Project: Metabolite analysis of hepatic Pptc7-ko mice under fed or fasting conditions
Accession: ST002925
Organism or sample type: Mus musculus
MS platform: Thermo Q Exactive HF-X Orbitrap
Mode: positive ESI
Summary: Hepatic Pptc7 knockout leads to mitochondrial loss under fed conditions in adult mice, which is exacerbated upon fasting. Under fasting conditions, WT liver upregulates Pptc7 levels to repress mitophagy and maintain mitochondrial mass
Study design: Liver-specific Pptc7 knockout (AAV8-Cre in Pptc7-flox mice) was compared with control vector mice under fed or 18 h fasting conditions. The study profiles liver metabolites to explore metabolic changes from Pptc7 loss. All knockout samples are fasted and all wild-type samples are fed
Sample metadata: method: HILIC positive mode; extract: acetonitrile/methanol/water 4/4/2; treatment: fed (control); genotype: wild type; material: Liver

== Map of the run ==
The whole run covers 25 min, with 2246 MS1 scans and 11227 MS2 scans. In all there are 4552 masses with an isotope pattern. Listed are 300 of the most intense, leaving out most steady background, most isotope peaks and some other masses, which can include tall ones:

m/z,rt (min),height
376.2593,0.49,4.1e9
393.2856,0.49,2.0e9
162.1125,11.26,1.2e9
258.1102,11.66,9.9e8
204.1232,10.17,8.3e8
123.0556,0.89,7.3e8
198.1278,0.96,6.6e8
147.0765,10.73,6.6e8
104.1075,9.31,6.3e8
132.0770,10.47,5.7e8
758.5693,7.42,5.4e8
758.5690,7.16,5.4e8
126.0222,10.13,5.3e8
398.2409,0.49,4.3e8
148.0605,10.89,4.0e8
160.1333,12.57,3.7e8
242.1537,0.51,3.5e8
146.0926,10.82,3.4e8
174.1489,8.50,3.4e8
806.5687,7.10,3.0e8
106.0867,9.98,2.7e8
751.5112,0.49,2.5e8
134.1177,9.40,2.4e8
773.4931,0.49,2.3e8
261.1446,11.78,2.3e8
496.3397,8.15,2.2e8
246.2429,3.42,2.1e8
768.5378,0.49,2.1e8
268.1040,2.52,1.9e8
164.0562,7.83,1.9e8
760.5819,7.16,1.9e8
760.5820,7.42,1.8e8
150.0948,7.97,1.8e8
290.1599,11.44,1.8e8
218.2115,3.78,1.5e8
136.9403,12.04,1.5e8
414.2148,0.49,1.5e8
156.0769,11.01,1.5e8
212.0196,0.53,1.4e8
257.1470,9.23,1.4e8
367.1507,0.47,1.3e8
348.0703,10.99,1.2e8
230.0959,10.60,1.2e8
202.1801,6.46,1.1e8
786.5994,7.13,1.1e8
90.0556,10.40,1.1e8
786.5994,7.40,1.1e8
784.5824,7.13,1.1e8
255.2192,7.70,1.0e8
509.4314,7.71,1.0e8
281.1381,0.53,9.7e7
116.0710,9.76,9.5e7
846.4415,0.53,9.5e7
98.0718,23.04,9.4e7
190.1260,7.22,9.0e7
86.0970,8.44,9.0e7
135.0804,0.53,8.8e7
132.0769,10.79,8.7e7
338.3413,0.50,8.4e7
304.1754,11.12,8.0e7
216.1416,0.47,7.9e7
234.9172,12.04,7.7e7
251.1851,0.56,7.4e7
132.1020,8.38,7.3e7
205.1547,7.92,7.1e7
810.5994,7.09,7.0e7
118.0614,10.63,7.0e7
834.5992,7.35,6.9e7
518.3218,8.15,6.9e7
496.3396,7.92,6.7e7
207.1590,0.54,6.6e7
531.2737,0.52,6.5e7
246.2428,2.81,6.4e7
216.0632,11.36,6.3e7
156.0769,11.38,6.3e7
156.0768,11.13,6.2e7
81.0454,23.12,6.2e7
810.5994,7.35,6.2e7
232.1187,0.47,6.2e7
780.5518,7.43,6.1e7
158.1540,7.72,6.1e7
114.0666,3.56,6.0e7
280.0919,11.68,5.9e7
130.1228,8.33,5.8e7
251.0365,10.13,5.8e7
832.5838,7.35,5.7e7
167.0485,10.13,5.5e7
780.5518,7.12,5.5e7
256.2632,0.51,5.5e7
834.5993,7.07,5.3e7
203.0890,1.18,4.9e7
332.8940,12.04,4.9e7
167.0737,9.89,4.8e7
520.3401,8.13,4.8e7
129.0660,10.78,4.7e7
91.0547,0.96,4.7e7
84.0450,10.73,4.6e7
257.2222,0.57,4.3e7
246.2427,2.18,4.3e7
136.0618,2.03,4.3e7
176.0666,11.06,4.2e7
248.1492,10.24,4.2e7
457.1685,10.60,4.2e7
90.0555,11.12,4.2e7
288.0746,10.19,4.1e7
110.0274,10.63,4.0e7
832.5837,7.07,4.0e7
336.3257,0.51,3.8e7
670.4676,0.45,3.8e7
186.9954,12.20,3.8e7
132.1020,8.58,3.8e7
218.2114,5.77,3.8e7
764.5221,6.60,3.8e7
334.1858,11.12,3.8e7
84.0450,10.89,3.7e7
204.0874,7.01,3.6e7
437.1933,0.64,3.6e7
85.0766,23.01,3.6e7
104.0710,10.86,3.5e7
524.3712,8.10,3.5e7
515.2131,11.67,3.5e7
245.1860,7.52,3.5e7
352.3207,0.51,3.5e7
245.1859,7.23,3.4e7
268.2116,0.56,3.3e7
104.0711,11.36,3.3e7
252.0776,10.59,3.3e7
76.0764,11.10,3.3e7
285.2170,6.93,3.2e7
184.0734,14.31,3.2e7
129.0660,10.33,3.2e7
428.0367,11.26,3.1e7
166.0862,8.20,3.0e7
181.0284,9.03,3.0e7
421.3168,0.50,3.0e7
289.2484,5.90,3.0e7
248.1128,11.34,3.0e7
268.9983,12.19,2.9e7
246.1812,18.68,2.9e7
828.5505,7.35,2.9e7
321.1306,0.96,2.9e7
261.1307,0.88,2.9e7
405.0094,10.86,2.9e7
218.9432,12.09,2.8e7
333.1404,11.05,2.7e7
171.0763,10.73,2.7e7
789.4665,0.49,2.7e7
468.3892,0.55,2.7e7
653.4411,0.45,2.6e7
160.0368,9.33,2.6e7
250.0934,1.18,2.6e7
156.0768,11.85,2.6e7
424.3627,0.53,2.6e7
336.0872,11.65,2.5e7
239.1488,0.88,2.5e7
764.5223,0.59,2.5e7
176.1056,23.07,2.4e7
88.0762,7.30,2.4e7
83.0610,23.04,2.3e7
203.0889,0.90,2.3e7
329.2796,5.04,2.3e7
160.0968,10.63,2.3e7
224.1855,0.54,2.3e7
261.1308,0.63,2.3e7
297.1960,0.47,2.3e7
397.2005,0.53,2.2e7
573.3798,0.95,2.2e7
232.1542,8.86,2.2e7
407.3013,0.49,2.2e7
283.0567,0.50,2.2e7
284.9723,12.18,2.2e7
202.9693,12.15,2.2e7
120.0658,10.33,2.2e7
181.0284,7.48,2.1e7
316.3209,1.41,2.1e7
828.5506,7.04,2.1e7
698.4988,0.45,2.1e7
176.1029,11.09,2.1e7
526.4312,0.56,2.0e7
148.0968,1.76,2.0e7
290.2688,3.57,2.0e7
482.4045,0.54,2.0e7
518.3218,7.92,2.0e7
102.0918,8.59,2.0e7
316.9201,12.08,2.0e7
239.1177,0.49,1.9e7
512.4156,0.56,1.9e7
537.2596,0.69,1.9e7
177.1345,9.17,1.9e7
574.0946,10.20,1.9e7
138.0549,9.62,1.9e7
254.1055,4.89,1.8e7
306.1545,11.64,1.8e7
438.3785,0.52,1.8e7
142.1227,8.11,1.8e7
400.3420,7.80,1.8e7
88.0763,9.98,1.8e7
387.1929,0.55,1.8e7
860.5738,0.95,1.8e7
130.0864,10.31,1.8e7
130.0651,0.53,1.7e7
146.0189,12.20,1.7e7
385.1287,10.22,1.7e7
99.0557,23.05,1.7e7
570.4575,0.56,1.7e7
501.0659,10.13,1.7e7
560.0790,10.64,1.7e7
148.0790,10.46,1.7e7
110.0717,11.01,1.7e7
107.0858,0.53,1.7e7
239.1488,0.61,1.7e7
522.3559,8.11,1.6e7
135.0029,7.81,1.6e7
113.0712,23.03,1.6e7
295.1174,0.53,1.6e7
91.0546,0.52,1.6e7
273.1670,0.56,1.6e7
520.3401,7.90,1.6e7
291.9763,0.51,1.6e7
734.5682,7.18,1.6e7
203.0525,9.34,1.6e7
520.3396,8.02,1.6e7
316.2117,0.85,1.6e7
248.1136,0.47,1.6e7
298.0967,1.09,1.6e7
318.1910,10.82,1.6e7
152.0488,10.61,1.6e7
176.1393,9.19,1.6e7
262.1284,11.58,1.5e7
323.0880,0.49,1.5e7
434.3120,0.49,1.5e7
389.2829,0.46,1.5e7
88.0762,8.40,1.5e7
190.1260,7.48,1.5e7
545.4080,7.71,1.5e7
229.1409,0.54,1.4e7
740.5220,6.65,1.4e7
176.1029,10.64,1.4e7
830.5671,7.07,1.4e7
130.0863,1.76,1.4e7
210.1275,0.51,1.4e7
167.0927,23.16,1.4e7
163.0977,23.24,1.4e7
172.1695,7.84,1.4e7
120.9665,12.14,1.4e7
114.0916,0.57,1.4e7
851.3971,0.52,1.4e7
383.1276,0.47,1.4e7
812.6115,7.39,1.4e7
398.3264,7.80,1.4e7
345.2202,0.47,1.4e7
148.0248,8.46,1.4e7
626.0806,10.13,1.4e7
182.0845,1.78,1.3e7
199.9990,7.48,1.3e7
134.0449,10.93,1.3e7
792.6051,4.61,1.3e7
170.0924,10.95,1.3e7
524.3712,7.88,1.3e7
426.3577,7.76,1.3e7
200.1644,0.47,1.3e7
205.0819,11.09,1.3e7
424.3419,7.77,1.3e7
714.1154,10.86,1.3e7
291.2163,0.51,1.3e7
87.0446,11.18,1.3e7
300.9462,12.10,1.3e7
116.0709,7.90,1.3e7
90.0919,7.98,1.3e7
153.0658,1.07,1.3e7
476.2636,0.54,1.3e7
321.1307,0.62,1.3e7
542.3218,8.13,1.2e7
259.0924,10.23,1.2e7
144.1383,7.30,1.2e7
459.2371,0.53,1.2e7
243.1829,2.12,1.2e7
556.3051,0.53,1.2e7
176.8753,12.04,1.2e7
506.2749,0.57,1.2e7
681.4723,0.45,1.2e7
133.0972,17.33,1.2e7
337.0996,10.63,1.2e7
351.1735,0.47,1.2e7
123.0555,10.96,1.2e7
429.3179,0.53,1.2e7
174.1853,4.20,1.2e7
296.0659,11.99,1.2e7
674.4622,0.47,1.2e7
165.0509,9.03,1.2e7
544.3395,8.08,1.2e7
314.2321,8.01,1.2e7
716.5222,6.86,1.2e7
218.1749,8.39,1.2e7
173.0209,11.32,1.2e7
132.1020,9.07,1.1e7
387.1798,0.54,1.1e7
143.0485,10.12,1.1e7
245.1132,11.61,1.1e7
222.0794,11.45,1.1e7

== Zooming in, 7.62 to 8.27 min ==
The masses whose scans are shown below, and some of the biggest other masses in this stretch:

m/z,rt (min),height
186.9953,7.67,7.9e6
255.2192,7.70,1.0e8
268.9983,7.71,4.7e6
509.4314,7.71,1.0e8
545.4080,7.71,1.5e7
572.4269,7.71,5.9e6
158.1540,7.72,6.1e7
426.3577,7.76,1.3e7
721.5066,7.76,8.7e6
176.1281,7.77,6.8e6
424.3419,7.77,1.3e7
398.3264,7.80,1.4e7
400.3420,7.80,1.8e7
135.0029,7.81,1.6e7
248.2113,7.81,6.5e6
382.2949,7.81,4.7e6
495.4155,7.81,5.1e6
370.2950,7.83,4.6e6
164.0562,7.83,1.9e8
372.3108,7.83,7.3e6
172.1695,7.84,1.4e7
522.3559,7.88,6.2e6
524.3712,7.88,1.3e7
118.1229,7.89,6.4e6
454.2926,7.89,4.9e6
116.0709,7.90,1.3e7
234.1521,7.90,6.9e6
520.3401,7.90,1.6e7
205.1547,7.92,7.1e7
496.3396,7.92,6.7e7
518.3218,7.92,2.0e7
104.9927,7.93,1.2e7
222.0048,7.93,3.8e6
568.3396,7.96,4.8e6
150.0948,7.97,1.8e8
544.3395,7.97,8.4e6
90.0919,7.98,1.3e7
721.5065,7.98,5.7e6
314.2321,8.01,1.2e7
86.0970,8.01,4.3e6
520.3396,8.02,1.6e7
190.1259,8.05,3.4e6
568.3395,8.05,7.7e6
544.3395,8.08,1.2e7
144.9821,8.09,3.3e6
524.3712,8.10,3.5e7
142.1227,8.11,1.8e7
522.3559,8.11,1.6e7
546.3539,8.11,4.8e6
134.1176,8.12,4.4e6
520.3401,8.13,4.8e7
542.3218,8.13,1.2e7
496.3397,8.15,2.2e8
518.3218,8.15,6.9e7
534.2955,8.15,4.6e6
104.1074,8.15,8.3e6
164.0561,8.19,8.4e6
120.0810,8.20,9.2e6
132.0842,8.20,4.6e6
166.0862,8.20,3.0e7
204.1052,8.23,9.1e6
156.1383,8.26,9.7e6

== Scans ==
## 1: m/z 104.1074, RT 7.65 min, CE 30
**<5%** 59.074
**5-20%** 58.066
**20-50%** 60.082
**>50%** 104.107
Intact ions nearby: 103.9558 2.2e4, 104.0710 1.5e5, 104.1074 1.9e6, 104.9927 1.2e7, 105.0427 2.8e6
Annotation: Choline, C[N+](C)(C)CCO; C5H14NO, [M]+. No standard was run. Estimated probability 0.93. Likely class: Organonitrogen compounds.
Fragment ions:
  58.066 C3H8N+ dimethyliminium
  60.082 C3H10N+ protonated trimethylamine
  104.107 C5H14NO+ (precursor)
Chance of each structure for C5H14NO [M]+:
  Choline, C[N+](C)(C)CCO 0.93
  not listed 0.07

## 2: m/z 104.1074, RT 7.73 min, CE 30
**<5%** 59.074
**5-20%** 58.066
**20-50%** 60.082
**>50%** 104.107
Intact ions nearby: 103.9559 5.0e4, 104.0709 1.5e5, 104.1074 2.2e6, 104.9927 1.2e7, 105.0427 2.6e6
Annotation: Choline, C[N+](C)(C)CCO; C5H14NO, [M]+. No standard was run. Estimated probability 0.93. Likely class: Organonitrogen compounds.
Fragment ions:
  58.066 C3H8N+ dimethyliminium
  60.082 C3H10N+ protonated trimethylamine
  104.107 C5H14NO+ (precursor)
Chance of each structure for C5H14NO [M]+:
  Choline, C[N+](C)(C)CCO 0.93
  not listed 0.07

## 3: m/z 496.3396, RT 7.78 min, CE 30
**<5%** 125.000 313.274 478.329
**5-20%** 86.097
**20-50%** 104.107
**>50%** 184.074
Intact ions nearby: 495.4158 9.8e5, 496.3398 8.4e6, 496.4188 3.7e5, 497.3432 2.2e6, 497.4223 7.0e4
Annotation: Fragments are those of a lysophosphatidylcholine. Mass fits LPC 16:0, C24H50NO7P, as [M+H]+.
Fragment ions:
  86.097 C5H12N+
  104.107 C5H14NO+
  184.074 C5H15NO4P+

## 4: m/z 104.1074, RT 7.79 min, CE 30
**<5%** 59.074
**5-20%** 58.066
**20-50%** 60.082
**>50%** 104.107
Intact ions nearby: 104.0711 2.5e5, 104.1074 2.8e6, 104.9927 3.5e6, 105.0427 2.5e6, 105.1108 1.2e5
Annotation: Choline, C[N+](C)(C)CCO; C5H14NO, [M]+. No standard was run. Estimated probability 0.93. Likely class: Organonitrogen compounds.
Fragment ions:
  58.066 C3H8N+ dimethyliminium
  60.082 C3H10N+ protonated trimethylamine
  104.107 C5H14NO+ (precursor)
Chance of each structure for C5H14NO [M]+:
  Choline, C[N+](C)(C)CCO 0.93
  not listed 0.07

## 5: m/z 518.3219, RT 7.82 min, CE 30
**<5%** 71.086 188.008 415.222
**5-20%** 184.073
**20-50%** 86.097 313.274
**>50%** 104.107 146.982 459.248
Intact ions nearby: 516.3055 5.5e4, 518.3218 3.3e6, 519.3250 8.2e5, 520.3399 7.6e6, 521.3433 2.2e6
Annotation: Elutes with scan 3, and the two masses fit one molecule, C24H50NO7P, as [M+H]+ there and [M+Na]+ here. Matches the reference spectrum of LPC 16:0: C24H50NO7P, ion [M+Na]+. Class: lysophosphatidylcholine.
Fragment ions:
  86.097 C5H12N+
  104.107 C5H14NO+
  146.982 C2H5NaO4P+
  313.274 C19H37O3+
  459.248 C21H41NaO7P+

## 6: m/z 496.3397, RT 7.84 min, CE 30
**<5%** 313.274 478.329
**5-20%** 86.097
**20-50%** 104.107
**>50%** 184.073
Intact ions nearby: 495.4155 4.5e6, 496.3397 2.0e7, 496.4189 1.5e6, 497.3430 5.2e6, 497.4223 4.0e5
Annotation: Fragments are those of a lysophosphatidylcholine. Mass fits LPC 16:0, C24H50NO7P, as [M+H]+. Branching and the place of the chain on the backbone are not determined.
Fragment ions:
  86.097 C5H12N+
  104.107 C5H14NO+
  184.073 C5H15NO4P+

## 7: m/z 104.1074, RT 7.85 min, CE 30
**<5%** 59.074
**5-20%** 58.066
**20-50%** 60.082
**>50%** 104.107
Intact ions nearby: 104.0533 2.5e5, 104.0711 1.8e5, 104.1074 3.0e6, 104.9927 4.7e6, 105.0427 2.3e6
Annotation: Choline, C[N+](C)(C)CCO; C5H14NO, [M]+. No standard was run. Estimated probability 0.93. Likely class: Organonitrogen compounds.
Fragment ions:
  58.066 C3H8N+ dimethyliminium
  60.082 C3H10N+ protonated trimethylamine
  104.107 C5H14NO+ (precursor)
Chance of each structure for C5H14NO [M]+:
  Choline, C[N+](C)(C)CCO 0.93
  not listed 0.07

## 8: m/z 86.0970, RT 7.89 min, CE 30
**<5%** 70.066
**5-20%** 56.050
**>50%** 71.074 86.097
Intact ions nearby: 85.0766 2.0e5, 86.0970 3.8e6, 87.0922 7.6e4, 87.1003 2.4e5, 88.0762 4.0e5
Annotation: Tentative composition C5H12N+. Estimated probability 0.84.
Fragment ions:
  56.050 C3H6N+
  86.097 C5H12N+ (precursor)
Chance of each structure:
  n,n,n-trimethylethenaminium, C=C[N+](C)(C)C as [M]+ 0.17
  diethyl(methanidylidene)azanium, [CH-]=[N+](CC)CC as [M+H]+ 0.07
  N-ethenyl-N-methylethanamine, C=CN(C)CC as [M+H]+ 0.03
  not listed 0.73

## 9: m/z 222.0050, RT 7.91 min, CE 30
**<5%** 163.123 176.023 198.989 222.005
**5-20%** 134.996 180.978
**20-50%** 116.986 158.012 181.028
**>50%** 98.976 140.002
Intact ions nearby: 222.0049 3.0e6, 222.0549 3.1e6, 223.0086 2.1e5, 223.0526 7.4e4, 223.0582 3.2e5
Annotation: Probably not a sample metabolite as such: calcium adduct ion, CaC6H9NO4Na+. Estimated probability 0.94. The spectrum may be mixed.

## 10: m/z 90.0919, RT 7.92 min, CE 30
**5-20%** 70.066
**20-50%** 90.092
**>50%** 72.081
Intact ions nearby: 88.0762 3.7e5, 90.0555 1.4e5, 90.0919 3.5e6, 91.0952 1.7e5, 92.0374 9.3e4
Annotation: Neutral losses: H2O to 72.081. By mass alone: 72.081 C4H10N+.

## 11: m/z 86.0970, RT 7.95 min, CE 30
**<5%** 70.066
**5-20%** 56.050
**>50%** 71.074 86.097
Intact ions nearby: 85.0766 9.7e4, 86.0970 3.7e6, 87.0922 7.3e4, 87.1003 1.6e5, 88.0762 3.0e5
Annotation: Tentative composition C5H12N+. Estimated probability 0.84.
Fragment ions:
  56.050 C3H6N+
  86.097 C5H12N+ (precursor)
Chance of each structure:
  n,n,n-trimethylethenaminium, C=C[N+](C)(C)C as [M]+ 0.17
  diethyl(methanidylidene)azanium, [CH-]=[N+](CC)CC as [M+H]+ 0.07
  N-ethenyl-N-methylethanamine, C=CN(C)CC as [M+H]+ 0.03
  not listed 0.73

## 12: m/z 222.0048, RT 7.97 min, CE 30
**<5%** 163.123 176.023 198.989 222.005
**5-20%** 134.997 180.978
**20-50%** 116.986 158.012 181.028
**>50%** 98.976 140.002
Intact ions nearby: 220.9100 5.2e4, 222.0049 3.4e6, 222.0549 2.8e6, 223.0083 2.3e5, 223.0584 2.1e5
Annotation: Probably not a sample metabolite as such: calcium adduct ion, CaC6H9NO4Na+. Estimated probability 0.94.

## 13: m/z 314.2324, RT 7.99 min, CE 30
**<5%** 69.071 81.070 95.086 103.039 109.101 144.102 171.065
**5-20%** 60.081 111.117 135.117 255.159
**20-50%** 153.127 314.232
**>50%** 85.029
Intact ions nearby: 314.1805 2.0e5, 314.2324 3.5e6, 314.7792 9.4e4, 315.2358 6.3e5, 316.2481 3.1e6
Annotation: [M+H]+ of CAR 10:1, C17H31NO4 (rule-based lipid annotation). Double-bond position and branching are not determined.
Fragment ions:
  60.081 C3H10N+
  69.071 C5H9+
  81.070 C6H9+
  85.029 C4H5O2+
  111.117 C8H15+
  135.117 C10H15+
  153.127 C10H17O+
  255.159 C14H23O4+
  314.232 C17H32NO4+ (precursor)

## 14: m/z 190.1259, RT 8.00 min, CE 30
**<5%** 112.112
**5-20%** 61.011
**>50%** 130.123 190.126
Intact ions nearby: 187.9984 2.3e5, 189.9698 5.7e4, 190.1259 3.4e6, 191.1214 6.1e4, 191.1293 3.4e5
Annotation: Ion C9H20NOS+, likely [M+H]+ of C9H19NOS; structure open. Estimated probability 0.81.
Fragment ions:
  61.011 C2H5S+
  130.123 C7H16NO+
  190.126 C9H20NOS+ (precursor)
Chance of each structure for C9H19NOS [M+H]+:
  N-(2-sulfanylethyl)heptanamide, CCCCCCC(=O)NCCS 0.05
  CC(=O)CCCCCNCCS (in silico) 0.05
  not listed 0.90

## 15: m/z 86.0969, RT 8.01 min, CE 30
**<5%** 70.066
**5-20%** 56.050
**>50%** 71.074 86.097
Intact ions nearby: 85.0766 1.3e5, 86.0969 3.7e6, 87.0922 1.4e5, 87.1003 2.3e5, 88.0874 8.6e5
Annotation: Tentative composition C5H12N+. Estimated probability 0.84.
Fragment ions:
  56.050 C3H6N+
  86.097 C5H12N+ (precursor)
Chance of each structure:
  n,n,n-trimethylethenaminium, C=C[N+](C)(C)C as [M]+ 0.17
  diethyl(methanidylidene)azanium, [CH-]=[N+](CC)CC as [M+H]+ 0.07
  N-ethenyl-N-methylethanamine, C=CN(C)CC as [M+H]+ 0.03
  not listed 0.73

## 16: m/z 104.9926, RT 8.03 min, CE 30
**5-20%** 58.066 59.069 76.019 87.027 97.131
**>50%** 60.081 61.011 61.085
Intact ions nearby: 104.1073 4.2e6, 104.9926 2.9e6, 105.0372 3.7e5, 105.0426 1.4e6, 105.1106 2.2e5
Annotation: No confident match or formula.

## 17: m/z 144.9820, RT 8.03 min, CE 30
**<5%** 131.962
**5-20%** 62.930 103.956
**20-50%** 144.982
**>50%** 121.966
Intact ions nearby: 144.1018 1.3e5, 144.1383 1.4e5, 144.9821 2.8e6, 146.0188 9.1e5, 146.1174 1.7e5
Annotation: Likely inorganic or metal-containing ion. Estimated probability 0.80.

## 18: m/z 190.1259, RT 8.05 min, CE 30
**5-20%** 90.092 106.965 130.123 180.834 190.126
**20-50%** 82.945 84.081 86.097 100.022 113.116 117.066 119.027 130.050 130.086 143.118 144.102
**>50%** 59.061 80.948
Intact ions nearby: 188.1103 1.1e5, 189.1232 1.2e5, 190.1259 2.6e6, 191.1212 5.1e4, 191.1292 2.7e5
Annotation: Tentative composition C9H20NOS+. A better scan would help confirm this.

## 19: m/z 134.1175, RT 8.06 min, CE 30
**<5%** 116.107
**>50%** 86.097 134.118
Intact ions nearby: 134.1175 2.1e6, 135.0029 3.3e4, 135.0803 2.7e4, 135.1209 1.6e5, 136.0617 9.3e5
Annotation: Ion C6H16NO2+, likely [M+H]+ of C6H15NO2; structure open. Estimated probability 0.73.
Fragment ions:
  86.097 C5H12N+
  116.107 C6H14NO+
  134.118 C6H16NO2+ (precursor)

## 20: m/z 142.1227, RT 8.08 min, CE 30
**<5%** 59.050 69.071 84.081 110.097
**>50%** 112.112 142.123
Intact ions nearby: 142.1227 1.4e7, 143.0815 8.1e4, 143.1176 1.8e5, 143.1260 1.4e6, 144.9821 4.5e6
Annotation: Composition C8H16NO+; not identified further. Estimated probability 0.99.
Fragment ions:
  84.081 C5H10N+
  110.097 C7H12N+
  112.112 C7H14N+
  142.123 C8H16NO+ (precursor)

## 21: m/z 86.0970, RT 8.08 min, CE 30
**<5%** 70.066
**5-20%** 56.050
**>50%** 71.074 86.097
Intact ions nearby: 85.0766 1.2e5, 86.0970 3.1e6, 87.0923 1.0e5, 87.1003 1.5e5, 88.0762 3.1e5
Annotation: Tentative composition C5H12N+. Estimated probability 0.84.
Fragment ions:
  56.050 C3H6N+
  86.097 C5H12N+ (precursor)
Chance of each structure:
  n,n,n-trimethylethenaminium, C=C[N+](C)(C)C as [M]+ 0.17
  diethyl(methanidylidene)azanium, [CH-]=[N+](CC)CC as [M+H]+ 0.07
  N-ethenyl-N-methylethanamine, C=CN(C)CC as [M+H]+ 0.03
  not listed 0.73

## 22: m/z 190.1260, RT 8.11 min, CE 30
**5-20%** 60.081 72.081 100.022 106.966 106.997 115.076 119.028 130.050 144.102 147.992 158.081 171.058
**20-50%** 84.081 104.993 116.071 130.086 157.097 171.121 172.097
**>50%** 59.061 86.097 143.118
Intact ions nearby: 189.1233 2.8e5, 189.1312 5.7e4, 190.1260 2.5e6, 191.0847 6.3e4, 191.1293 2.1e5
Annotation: Tentative composition C9H20NOS+. A better scan would help confirm this.

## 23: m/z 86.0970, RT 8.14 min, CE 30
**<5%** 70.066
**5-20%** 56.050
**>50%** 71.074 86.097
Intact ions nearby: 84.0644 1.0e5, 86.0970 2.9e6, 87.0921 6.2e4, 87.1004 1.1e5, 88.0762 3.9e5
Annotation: Tentative composition C5H12N+. Estimated probability 0.84.
Fragment ions:
  56.050 C3H6N+
  86.097 C5H12N+ (precursor)
Chance of each structure:
  n,n,n-trimethylethenaminium, C=C[N+](C)(C)C as [M]+ 0.17
  diethyl(methanidylidene)azanium, [CH-]=[N+](CC)CC as [M+H]+ 0.07
  N-ethenyl-N-methylethanamine, C=CN(C)CC as [M+H]+ 0.03
  not listed 0.73

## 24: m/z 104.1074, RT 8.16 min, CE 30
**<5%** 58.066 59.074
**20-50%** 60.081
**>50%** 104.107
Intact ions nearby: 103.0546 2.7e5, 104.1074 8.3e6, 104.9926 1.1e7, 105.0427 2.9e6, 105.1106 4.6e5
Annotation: Composition C5H14NO+; not identified further. Estimated probability 1.00. Likely class: Organonitrogen compounds. Possibly formed in the source.
Fragment ions:
  58.066 C3H8N+
  60.081 C3H10N+
  104.107 C5H14NO+ (precursor)

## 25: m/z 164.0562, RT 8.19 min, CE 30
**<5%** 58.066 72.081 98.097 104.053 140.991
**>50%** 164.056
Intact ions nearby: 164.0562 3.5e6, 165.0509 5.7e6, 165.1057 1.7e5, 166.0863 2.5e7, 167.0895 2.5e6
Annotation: By mass alone: 58.066 C3H8N+.

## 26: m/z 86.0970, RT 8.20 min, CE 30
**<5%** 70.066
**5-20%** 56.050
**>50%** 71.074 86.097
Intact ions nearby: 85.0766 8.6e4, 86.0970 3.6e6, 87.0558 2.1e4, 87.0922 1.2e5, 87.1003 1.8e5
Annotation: Tentative composition C5H12N+. Estimated probability 0.84.
Fragment ions:
  56.050 C3H6N+
  86.097 C5H12N+ (precursor)
Chance of each structure:
  n,n,n-trimethylethenaminium, C=C[N+](C)(C)C as [M]+ 0.17
  diethyl(methanidylidene)azanium, [CH-]=[N+](CC)CC as [M+H]+ 0.07
  N-ethenyl-N-methylethanamine, C=CN(C)CC as [M+H]+ 0.03
  not listed 0.73

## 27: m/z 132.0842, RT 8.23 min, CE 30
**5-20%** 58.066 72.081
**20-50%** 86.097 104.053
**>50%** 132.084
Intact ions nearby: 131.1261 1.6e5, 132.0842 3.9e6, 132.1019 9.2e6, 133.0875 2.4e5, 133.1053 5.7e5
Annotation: Composition C6H14NS+; not identified further. Estimated probability 1.00.
Fragment ions:
  58.066 C3H8N+
  72.081 C4H10N+
  86.097 C5H12N+
  104.053 C4H10NS+
  132.084 C6H14NS+ (precursor)
Chance of each structure for C6H14NS [M]+:
  3-ethyl-3-methyl-1,3-thiazolidin-3-ium, CC[N+]1(C)CCSC1 0.22
  not listed 0.78

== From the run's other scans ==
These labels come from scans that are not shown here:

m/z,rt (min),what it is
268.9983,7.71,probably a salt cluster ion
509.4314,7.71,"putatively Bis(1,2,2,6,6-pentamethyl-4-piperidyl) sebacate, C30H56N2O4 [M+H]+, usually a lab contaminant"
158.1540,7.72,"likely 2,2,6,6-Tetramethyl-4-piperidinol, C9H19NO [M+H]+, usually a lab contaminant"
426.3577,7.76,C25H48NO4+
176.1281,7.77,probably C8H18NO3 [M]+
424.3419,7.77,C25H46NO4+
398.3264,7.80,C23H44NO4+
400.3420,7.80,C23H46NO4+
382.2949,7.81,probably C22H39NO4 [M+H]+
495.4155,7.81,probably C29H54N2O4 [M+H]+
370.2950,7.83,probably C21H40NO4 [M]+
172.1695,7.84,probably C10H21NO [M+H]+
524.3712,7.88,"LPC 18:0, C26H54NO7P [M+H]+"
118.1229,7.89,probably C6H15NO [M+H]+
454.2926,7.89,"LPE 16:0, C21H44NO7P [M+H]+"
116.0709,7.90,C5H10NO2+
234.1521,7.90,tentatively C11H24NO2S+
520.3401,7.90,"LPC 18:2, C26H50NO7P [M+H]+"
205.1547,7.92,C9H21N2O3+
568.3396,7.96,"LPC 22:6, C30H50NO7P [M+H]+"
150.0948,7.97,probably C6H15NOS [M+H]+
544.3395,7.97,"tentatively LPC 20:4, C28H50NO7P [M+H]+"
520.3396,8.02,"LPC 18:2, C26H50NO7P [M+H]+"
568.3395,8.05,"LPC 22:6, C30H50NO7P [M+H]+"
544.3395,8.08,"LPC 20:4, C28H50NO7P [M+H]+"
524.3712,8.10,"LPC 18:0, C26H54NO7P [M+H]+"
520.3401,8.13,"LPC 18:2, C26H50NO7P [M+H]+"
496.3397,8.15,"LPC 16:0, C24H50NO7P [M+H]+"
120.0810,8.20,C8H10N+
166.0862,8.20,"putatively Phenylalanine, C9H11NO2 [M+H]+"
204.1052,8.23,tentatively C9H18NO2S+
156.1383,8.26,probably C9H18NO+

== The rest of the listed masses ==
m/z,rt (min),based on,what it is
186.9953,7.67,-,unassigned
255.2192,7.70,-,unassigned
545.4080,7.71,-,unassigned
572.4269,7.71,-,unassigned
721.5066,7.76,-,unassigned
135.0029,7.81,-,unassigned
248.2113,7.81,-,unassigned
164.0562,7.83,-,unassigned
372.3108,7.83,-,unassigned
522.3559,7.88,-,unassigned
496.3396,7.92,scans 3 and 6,"LPC 16:0, C24H50NO7P [M+H]+"
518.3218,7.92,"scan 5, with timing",probably [M+Na]+ of the molecule that gives 496.3396 (LPC 16:0)
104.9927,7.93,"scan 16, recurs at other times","unassigned (perhaps background, or a peak's tail)"
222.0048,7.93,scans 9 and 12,probably a calcium adduct ion
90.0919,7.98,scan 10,unassigned
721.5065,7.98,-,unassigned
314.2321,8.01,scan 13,"CAR 10:1, C17H31NO4 [M+H]+"
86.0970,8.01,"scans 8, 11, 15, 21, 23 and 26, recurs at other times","tentatively C5H12N+ (perhaps background, or a peak's tail)"
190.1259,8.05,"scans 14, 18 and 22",probably C9H19NOS [M+H]+
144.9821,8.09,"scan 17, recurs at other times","probably an inorganic or metal-containing ion (perhaps background, or a peak's tail)"
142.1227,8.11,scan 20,C8H16NO+
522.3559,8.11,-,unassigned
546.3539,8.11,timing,probably [M+Na]+ of the molecule that gives 524.3712 (LPC 18:0)
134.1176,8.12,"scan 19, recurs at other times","probably C6H15NO2 [M+H]+ (perhaps background, or a peak's tail)"
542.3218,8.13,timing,probably [M+Na]+ of the molecule that gives 520.3401 (LPC 18:2)
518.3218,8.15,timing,probably [M+Na]+ of the molecule that gives 496.3397 (LPC 16:0)
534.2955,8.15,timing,probably [M+K]+ of the molecule that gives 496.3397 (LPC 16:0)
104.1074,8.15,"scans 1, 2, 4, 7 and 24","Choline, C5H14NO [M]+"
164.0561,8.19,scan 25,unassigned
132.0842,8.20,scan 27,C6H14NS+

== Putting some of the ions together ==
- At 7.92 min, 2 masses probably come from one molecule, LPC 16:0 (C24H50NO7P): 496.3396 [M+H]+ and 518.3218 [M+Na]+.
- At 8.10 min, 2 masses probably come from one molecule, LPC 18:0 (C26H54NO7P): 524.3712 [M+H]+ and 546.3539 [M+Na]+.
- At 8.13 min, 2 masses probably come from one molecule, LPC 18:2 (C26H50NO7P): 520.3401 [M+H]+ and 542.3218 [M+Na]+.
- At 8.15 min, 3 masses probably come from one molecule, LPC 16:0 (C24H50NO7P): 496.3397 [M+H]+, 518.3218 [M+Na]+ and 534.2955 [M+K]+.